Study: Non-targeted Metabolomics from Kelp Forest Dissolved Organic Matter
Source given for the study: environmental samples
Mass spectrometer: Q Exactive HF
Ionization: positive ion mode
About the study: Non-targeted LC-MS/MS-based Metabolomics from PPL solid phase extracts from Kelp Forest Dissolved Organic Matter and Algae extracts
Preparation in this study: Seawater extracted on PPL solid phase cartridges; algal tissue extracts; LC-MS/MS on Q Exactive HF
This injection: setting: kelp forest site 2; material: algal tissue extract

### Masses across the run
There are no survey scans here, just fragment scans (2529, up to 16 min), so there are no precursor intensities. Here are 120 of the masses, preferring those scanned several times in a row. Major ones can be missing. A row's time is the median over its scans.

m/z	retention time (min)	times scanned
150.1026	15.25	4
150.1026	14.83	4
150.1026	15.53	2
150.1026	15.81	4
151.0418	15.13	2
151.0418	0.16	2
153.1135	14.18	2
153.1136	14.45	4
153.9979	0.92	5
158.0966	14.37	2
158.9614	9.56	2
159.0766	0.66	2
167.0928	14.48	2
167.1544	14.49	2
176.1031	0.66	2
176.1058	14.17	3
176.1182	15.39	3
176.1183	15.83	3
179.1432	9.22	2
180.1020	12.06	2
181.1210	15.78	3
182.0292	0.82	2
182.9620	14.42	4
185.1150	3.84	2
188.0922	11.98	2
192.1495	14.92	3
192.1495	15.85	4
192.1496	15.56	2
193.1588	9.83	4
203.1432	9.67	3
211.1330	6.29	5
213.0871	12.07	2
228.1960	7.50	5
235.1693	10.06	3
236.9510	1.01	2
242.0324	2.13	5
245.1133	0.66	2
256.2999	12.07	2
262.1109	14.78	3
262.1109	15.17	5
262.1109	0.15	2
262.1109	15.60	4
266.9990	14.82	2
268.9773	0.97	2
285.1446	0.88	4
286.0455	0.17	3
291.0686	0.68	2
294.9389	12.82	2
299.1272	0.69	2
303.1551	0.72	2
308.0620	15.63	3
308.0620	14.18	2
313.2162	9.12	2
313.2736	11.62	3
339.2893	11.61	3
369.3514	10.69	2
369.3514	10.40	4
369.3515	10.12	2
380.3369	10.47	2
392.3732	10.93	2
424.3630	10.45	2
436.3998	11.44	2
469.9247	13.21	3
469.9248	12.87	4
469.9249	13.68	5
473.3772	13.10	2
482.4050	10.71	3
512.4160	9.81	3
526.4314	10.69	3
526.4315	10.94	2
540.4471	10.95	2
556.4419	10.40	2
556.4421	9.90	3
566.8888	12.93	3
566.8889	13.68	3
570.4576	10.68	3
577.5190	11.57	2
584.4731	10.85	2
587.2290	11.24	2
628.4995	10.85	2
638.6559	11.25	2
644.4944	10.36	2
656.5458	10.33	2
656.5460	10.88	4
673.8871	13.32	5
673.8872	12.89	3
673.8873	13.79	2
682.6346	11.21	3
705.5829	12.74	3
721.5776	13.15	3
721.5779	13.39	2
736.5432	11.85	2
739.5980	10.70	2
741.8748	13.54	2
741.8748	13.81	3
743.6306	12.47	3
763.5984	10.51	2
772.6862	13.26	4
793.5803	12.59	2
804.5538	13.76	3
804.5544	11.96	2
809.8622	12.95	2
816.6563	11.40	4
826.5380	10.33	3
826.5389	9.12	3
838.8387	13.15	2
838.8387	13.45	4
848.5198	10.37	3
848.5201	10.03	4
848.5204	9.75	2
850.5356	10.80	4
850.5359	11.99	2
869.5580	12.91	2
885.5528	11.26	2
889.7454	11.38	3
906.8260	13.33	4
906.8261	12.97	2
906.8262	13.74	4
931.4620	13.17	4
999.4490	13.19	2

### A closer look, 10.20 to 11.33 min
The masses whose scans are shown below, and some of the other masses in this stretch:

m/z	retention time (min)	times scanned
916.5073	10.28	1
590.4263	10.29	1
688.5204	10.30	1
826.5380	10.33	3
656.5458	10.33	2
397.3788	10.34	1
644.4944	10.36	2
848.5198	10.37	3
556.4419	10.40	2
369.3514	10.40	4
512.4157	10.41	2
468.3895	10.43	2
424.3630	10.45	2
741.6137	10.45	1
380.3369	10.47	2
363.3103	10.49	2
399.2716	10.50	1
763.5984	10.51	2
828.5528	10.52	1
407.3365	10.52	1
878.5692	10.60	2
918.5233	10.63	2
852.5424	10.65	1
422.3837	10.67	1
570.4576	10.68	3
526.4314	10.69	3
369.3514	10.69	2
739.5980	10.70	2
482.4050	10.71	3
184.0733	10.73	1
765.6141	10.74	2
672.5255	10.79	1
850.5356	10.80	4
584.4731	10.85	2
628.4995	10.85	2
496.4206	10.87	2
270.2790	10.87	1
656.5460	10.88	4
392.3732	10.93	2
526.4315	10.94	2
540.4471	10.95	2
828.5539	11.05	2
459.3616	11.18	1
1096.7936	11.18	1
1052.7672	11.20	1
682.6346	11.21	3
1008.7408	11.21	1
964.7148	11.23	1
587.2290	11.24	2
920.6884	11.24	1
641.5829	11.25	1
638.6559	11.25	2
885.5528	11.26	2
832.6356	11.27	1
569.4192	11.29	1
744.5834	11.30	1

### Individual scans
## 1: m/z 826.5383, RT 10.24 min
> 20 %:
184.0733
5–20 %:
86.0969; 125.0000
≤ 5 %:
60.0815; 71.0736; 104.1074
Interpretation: Lipid: PC 40:10 (C48H76NO8P, [M+H]+). Only the total of carbons and double bonds is known.
Fragment ions: 60.0815 = C3H10N+ | 86.0969 = C5H12N+ | 125.0000 = C2H6O4P+ | 184.0733 = C5H15NO4P+

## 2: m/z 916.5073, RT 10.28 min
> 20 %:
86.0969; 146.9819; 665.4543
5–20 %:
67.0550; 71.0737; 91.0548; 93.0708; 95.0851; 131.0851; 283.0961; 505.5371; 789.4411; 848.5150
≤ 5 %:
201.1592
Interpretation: Low-mass fragments fit 91.0548 C7H7+, 86.0969 C5H12N+. No formula scored well. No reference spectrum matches.

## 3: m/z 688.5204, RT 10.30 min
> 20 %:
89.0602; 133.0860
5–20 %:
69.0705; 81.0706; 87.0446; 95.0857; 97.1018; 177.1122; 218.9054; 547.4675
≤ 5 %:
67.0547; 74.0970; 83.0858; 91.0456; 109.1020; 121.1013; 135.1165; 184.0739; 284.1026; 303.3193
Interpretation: Likely formula C34H70O12 ([M+NH4]+, ion C34H74NO12+). Confidence 0.95. Likely class: Organooxygen compounds.
Fragment ions: 69.0705 = C5H9+ | 81.0706 = C6H9+ | 87.0446 = C4H7O2+ | 89.0602 = C4H9O2+ | 95.0857 = C7H11+ | 97.1018 = C7H13+ | 121.1013 = C9H13+ | 133.0860 = C6H13O3+ | 177.1122 = C8H17O4+
Ranked candidates for C34H70O12 [M+NH4]+: 0.50 CCCCCCCCCCCCOCCOCCOCCOCCOCCOCCOCCOCCOCCOCCOCCO | 0.50 other

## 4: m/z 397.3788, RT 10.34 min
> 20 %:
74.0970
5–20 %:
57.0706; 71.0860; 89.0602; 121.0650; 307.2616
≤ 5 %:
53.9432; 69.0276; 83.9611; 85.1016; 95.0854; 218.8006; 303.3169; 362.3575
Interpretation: Ion formula probably C24H49N2O2+. This ion alone may not settle the call. Confidence 0.66.
Fragment ions: 57.0706 = C4H9+ | 71.0860 = C5H11+ | 74.0970 = C4H12N+ | 121.0650 = C8H9O+

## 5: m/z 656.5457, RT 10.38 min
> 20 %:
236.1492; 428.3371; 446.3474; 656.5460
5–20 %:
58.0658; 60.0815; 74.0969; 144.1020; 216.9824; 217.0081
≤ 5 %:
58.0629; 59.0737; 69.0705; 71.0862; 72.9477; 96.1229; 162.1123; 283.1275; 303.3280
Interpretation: Lipid: DGTS 28:0 (C38H73NO7, [M+H]+). Sum composition; the individual chains are not resolved.
Fragment ions: 58.0658 = C3H8N+ | 74.0969 = C4H12N+ | 144.1020 = C7H14NO2+ | 236.1492 = C10H22NO5+ | 428.3371 = C24H46NO5+ | 656.5460 = precursor

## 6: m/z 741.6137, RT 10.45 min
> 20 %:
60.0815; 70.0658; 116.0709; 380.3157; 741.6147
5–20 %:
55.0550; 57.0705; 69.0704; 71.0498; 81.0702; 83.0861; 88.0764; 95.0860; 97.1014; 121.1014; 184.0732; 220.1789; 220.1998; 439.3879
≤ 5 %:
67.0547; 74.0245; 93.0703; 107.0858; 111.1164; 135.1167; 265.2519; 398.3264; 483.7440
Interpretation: Low-mass fragments fit 121.1014 C9H13+, 116.0709 C5H10NO2+, 97.1014 C7H13+, 95.0860 C7H11+, 88.0764 C4H10NO+, 83.0861 C6H11+, 81.0702 C6H9+, 71.0498 C4H7O+, 70.0658 C4H8N+, 69.0704 C5H9+, 57.0705 C4H9+. No formula scored well. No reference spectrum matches.

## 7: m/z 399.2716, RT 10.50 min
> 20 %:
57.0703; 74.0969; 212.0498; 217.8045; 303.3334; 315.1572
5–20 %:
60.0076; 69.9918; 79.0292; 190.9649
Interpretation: Low-mass fragments fit 79.0292 C4H3N2+, 74.0969 C4H12N+, 57.0703 C4H9+. No formula scored well. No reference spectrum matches.

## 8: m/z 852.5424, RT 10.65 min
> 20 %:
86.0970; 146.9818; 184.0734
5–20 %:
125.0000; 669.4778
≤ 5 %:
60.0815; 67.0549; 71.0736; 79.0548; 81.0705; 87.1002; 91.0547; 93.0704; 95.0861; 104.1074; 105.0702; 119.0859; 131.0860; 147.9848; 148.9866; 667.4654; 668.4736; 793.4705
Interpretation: Ion formula probably C48H78NNaO8P+. The selected precursor is its M+2 isotope peak. Confidence 0.81.

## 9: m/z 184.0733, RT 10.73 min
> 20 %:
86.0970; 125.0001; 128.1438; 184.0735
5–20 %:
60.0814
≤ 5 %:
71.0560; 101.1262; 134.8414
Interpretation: Composition C5H15NO4P+; not identified further. Confidence 1.00.
Fragment ions: 60.0814 = C3H10N+ | 86.0970 = C5H12N+ | 125.0001 = C2H6O4P+ | 184.0735 = precursor
Ranked candidates for C5H14NO4P [M]+: 0.46 Phosphocholine, C[N+](C)(C)CCOP(=O)([O-])O | 0.54 other

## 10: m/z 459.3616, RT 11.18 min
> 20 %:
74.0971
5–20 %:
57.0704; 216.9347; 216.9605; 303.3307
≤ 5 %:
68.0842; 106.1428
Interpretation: Low-mass fragments fit 74.0971 C4H12N+, 57.0704 C4H9+. Candidate ion formulas, none certain: C25H51N2O3S+ 0.16. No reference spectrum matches.

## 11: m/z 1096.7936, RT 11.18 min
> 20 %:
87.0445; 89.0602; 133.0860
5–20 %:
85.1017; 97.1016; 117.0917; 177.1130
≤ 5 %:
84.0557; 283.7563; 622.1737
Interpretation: Tentatively CCCCCCCCCCCCCCCCOCCOCCOCCOCCOCCOCCOCCOCCOCCOCCOCCOCCOCCOCCOCCOCCOCCOCCOCCO or a related isomer (C54H110O20, [M+NH4]+). Confidence 0.51.
Fragment ions: 85.1017 = C6H13+ | 87.0445 = C4H7O2+ | 89.0602 = C4H9O2+ | 97.1016 = C7H13+ | 117.0917 = C6H13O2+ | 133.0860 = C6H13O3+ | 177.1130 = C8H17O4+
Ranked candidates for C54H110O20 [M+NH4]+: 0.36 CCCCCCCCCCCCCCCCOCCOCCOCCOCCOCCOCCOCCOCCOCCOCCOCCOCCOCCOCCOCCOCCOCCOCCOCCO | 0.64 other

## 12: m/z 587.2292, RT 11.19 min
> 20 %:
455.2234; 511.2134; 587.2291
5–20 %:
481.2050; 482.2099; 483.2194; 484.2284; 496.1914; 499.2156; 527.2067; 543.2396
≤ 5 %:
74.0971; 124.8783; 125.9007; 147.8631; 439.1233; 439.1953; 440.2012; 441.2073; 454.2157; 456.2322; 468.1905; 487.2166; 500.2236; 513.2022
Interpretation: Likely formula C35H30N4O5 ([M+H]+, ion C35H31N4O5+). Confidence 0.74. Likely class: Tetrapyrroles and derivatives.
Fragment ions: 74.0971 = C4H12N+ | 482.2099 = C29H28N3O4+ | 484.2284 = C34H30NO2+ | 496.1914 = C34H26NO3+ | 500.2236 = C34H30NO3+ | 511.2134 = C33H27N4O2+ | 543.2396 = C34H31N4O3+ | 587.2291 = precursor

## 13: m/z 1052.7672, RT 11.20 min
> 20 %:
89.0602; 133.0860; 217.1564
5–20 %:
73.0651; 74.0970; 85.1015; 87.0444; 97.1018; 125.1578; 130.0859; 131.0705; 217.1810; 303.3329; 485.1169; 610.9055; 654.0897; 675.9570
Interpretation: Tentatively CCCCCCCCCCCCCCCCOCCOCCOCCOCCOCCOCCOCCOCCOCCOCCOCCOCCOCCOCCOCCOCCOCCOCCO or a related isomer (C52H106O19, [M+NH4]+). Confidence 0.62. Likely class: Organooxygen compounds. This scan alone may not settle the call.
Fragment ions: 73.0651 = C4H9O+ | 85.1015 = C6H13+ | 87.0444 = C4H7O2+ | 89.0602 = C4H9O2+ | 97.1018 = C7H13+ | 131.0705 = C6H11O3+ | 133.0860 = C6H13O3+ | 217.1810 = C12H25O3+

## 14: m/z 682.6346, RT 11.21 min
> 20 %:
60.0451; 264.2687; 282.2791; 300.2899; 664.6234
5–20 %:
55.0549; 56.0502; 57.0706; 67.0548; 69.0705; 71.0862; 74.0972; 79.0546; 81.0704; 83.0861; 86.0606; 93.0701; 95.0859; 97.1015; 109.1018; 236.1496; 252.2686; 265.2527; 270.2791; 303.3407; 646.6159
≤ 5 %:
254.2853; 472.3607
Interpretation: Tentatively the lipid Cer 42:1;O4 (C42H83NO5, [M+H]+). Confidence 0.52.
Fragment ions: 55.0549 = C4H7+ | 56.0502 = C3H6N+ | 57.0706 = C4H9+ | 60.0451 = C2H6NO+ | 67.0548 = C5H7+ | 69.0705 = C5H9+ | 71.0862 = C5H11+ | 74.0972 = C4H12N+ | 79.0546 = C6H7+ | 81.0704 = C6H9+ | 83.0861 = C6H11+ | 86.0606 = C4H8NO+ | 93.0701 = C7H9+ | 95.0859 = C7H11+ | 97.1015 = C7H13+ | 109.1018 = C8H13+ | 236.1496 = C10H22NO5+ | 252.2686 = C17H34N+ | 254.2853 = C17H36N+ | 264.2687 = C18H34N+ | 265.2527 = C18H33O+ | 270.2791 = C17H36NO+ | 282.2791 = C18H36NO+ | 300.2899 = C18H38NO2+ | 646.6159 = C42H80NO3+

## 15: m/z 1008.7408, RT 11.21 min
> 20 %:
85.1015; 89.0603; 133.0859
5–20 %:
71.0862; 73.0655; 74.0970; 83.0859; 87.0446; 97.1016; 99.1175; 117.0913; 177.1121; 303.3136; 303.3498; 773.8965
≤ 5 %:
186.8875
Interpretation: Tentatively CCCCCCCCCCCCCCCCOCCOCCOCCOCCOCCOCCOCCOCCOCCOCCOCCOCCOCCOCCOCCOCCOCCO or a related isomer (C50H102O18, [M+NH4]+). Confidence 0.52. Likely class: Organooxygen compounds.
Fragment ions: 71.0862 = C5H11+ | 73.0655 = C4H9O+ | 83.0859 = C6H11+ | 85.1015 = C6H13+ | 87.0446 = C4H7O2+ | 89.0603 = C4H9O2+ | 97.1016 = C7H13+ | 99.1175 = C7H15+ | 117.0913 = C6H13O2+ | 133.0859 = C6H13O3+ | 177.1121 = C8H17O4+
Ranked candidates for C50H102O18 [M+NH4]+: 0.40 CCCCCCCCCCCCCCCCOCCOCCOCCOCCOCCOCCOCCOCCOCCOCCOCCOCCOCCOCCOCCOCCOCCO | 0.03 CCCCCCCCCCCCOCCOCCOCCOCCOCCOCCOCCOCCOCCOCCOCCOCCOCCOCCOCCOCCOCCOCCCC (in silico) | 0.57 other

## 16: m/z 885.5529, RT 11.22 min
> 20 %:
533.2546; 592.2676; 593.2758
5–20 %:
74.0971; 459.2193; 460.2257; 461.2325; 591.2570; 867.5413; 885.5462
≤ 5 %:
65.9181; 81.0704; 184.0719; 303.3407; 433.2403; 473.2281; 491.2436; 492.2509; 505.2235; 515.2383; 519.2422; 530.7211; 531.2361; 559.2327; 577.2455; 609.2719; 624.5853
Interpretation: Likely formula C55H72N4O6 ([M+H]+, ion C55H73N4O6+). Confidence 0.71. Likely class: Tetrapyrroles and derivatives. This scan alone may not settle the call.
Fragment ions: 74.0971 = C4H12N+ | 533.2546 = C30H35N3O6+• | 885.5462 = precursor

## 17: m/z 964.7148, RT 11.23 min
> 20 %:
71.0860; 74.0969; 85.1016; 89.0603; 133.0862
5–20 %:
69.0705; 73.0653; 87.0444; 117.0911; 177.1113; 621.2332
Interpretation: Composition C48H102NO17+; not identified further. This scan alone may not settle the call. Confidence 0.95.
Fragment ions: 69.0705 = C5H9+ | 71.0860 = C5H11+ | 73.0653 = C4H9O+ | 85.1016 = C6H13+ | 87.0444 = C4H7O2+ | 89.0603 = C4H9O2+ | 117.0911 = C6H13O2+ | 133.0862 = C6H13O3+

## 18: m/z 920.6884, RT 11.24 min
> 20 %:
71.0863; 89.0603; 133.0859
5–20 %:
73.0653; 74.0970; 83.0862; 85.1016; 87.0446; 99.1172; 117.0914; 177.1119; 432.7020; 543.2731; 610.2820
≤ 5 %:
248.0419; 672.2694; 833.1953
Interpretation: Likely CCCCCCCCCCCCCCCCOCCOCCOCCOCCOCCOCCOCCOCCOCCOCCOCCOCCOCCOCCOCCO or a close isomer (C46H94O16, [M+NH4]+). Confidence 0.72.
Fragment ions: 71.0863 = C5H11+ | 73.0653 = C4H9O+ | 83.0862 = C6H11+ | 85.1016 = C6H13+ | 87.0446 = C4H7O2+ | 89.0603 = C4H9O2+ | 99.1172 = C7H15+ | 117.0914 = C6H13O2+ | 133.0859 = C6H13O3+ | 177.1119 = C8H17O4+

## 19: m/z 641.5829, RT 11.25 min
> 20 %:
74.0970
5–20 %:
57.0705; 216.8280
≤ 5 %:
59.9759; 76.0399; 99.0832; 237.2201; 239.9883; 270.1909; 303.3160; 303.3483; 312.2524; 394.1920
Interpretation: Candidate ion formulas, none certain: C38H77N2O5+ 0.64. Assuming C38H77N2O5+: fragments: 74.0970 C4H12N+, 57.0705 C4H9+. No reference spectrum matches.

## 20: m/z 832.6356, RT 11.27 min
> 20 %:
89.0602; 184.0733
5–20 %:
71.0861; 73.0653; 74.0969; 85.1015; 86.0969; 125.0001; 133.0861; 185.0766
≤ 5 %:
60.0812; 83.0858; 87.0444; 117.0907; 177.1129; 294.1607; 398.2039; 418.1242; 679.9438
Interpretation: Low-mass fragments fit 133.0861 C6H13O3+, 89.0602 C4H9O2+, 86.0969 C5H12N+, 85.1015 C6H13+, 74.0969 C4H12N+, 73.0653 C4H9O+, 71.0861 C5H11+. No formula scored well. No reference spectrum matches.

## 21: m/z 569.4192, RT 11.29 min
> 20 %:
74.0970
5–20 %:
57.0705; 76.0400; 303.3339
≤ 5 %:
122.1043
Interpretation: Low-mass fragments fit 76.0400 C2H6NO2+, 74.0970 C4H12N+, 57.0705 C4H9+. No formula scored well. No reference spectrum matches.

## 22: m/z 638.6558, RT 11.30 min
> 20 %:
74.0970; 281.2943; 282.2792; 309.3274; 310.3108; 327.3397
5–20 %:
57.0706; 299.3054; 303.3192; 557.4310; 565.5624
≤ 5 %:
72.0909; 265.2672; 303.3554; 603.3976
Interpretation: Candidate ion formulas, none certain: C40H84N3O2+ 0.51. Assuming C40H84N3O2+: fragments: 310.3108 C20H40NO+, 309.3274 C20H41N2+, 282.2792 C18H36NO+, 74.0970 C4H12N+, 57.0706 C4H9+. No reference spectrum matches.

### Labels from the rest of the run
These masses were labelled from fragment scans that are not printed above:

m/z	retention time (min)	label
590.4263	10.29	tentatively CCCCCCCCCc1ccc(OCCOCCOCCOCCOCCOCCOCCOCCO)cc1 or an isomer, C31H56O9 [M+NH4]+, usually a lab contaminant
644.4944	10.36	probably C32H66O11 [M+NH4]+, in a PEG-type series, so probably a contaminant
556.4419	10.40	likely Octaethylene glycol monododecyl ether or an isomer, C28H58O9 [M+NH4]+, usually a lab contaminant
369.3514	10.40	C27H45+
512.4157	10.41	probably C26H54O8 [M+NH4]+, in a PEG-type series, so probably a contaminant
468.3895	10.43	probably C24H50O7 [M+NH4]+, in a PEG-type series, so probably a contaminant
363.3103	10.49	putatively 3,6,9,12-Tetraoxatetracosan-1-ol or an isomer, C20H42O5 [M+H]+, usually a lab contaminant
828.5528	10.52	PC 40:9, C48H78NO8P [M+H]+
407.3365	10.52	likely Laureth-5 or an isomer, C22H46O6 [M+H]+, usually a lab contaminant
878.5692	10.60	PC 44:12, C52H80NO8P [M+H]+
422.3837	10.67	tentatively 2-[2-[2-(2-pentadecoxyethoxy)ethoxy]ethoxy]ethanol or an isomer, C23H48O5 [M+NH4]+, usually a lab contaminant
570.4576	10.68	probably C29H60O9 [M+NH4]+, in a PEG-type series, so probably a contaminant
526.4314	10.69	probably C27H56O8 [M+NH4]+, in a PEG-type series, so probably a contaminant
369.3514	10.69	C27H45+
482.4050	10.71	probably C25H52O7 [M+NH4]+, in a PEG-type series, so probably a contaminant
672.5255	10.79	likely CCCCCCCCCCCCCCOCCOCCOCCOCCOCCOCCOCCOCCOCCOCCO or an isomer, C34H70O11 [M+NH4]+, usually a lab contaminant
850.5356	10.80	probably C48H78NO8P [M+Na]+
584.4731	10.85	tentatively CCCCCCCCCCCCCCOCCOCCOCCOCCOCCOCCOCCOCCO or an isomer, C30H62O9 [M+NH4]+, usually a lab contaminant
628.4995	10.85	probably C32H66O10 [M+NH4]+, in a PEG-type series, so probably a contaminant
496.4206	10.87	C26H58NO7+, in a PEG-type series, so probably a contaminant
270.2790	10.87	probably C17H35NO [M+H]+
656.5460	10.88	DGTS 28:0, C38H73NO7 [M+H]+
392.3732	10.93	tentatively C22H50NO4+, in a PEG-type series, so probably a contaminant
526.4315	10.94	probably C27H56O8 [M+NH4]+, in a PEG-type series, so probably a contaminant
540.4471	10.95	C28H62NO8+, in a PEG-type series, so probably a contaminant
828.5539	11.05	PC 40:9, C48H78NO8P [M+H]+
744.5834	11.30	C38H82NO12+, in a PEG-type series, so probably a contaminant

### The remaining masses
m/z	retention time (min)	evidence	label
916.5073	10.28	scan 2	not assigned
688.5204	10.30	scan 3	probably C34H70O12 [M+NH4]+, in a PEG-type series, so probably a contaminant
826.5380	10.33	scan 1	PC 40:10, C48H76NO8P [M+H]+
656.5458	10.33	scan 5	DGTS 28:0, C38H73NO7 [M+H]+
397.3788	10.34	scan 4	tentatively C24H49N2O2+
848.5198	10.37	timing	probably [M+Na]+ of the molecule that gives 826.5380 (PC 40:10)
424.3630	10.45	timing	probably [M+NH4]+ of the molecule that gives 407.3365 (likely Laureth-5 or an isomer), usually a lab contaminant
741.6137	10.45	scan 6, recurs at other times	not assigned (perhaps background, or a peak's tail)
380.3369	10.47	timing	probably [M+NH4]+ of the molecule that gives 363.3103 (putatively 3,6,9,12-Tetraoxatetracosan-1-ol or an isomer), usually a lab contaminant
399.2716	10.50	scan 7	not assigned
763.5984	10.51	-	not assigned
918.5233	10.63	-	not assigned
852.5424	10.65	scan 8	perhaps an isotope peak of C48H78NNaO8P+
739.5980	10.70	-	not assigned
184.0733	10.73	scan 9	C5H15NO4P+
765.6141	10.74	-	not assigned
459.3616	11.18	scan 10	not assigned
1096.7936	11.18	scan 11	tentatively CCCCCCCCCCCCCCCCOCCOCCOCCOCCOCCOCCOCCOCCOCCOCCOCCOCCOCCOCCOCCOCCOCCOCCOCCO or an isomer, C54H110O20 [M+NH4]+, usually a lab contaminant
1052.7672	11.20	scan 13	tentatively CCCCCCCCCCCCCCCCOCCOCCOCCOCCOCCOCCOCCOCCOCCOCCOCCOCCOCCOCCOCCOCCOCCOCCO or an isomer, C52H106O19 [M+NH4]+, usually a lab contaminant
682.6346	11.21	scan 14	tentatively Cer 42:1;O4, C42H83NO5 [M+H]+
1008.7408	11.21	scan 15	tentatively CCCCCCCCCCCCCCCCOCCOCCOCCOCCOCCOCCOCCOCCOCCOCCOCCOCCOCCOCCOCCOCCOCCO or an isomer, C50H102O18 [M+NH4]+, usually a lab contaminant
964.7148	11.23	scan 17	probably C48H102NO17+
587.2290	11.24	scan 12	probably C35H30N4O5 [M+H]+
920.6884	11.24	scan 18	likely CCCCCCCCCCCCCCCCOCCOCCOCCOCCOCCOCCOCCOCCOCCOCCOCCOCCOCCOCCOCCO or an isomer, C46H94O16 [M+NH4]+, usually a lab contaminant
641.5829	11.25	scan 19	not assigned
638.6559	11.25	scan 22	not assigned
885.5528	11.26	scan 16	probably C55H72N4O6 [M+H]+
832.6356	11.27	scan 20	not assigned
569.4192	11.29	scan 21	not assigned

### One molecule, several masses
- At 10.33 min, 2 masses probably come from one molecule, PC 40:10 (C48H76NO8P): 826.5380 [M+H]+ and 848.5198 [M+Na]+.
- At 10.49 min, 2 masses probably come from one molecule, putatively 3,6,9,12-Tetraoxatetracosan-1-ol or an isomer (C20H42O5), usually a lab contaminant: 363.3103 [M+H]+ and 380.3369 [M+NH4]+.
- At 10.52 min, 2 masses probably come from one molecule, likely Laureth-5 or an isomer (C22H46O6), usually a lab contaminant: 407.3365 [M+H]+ and 424.3630 [M+NH4]+.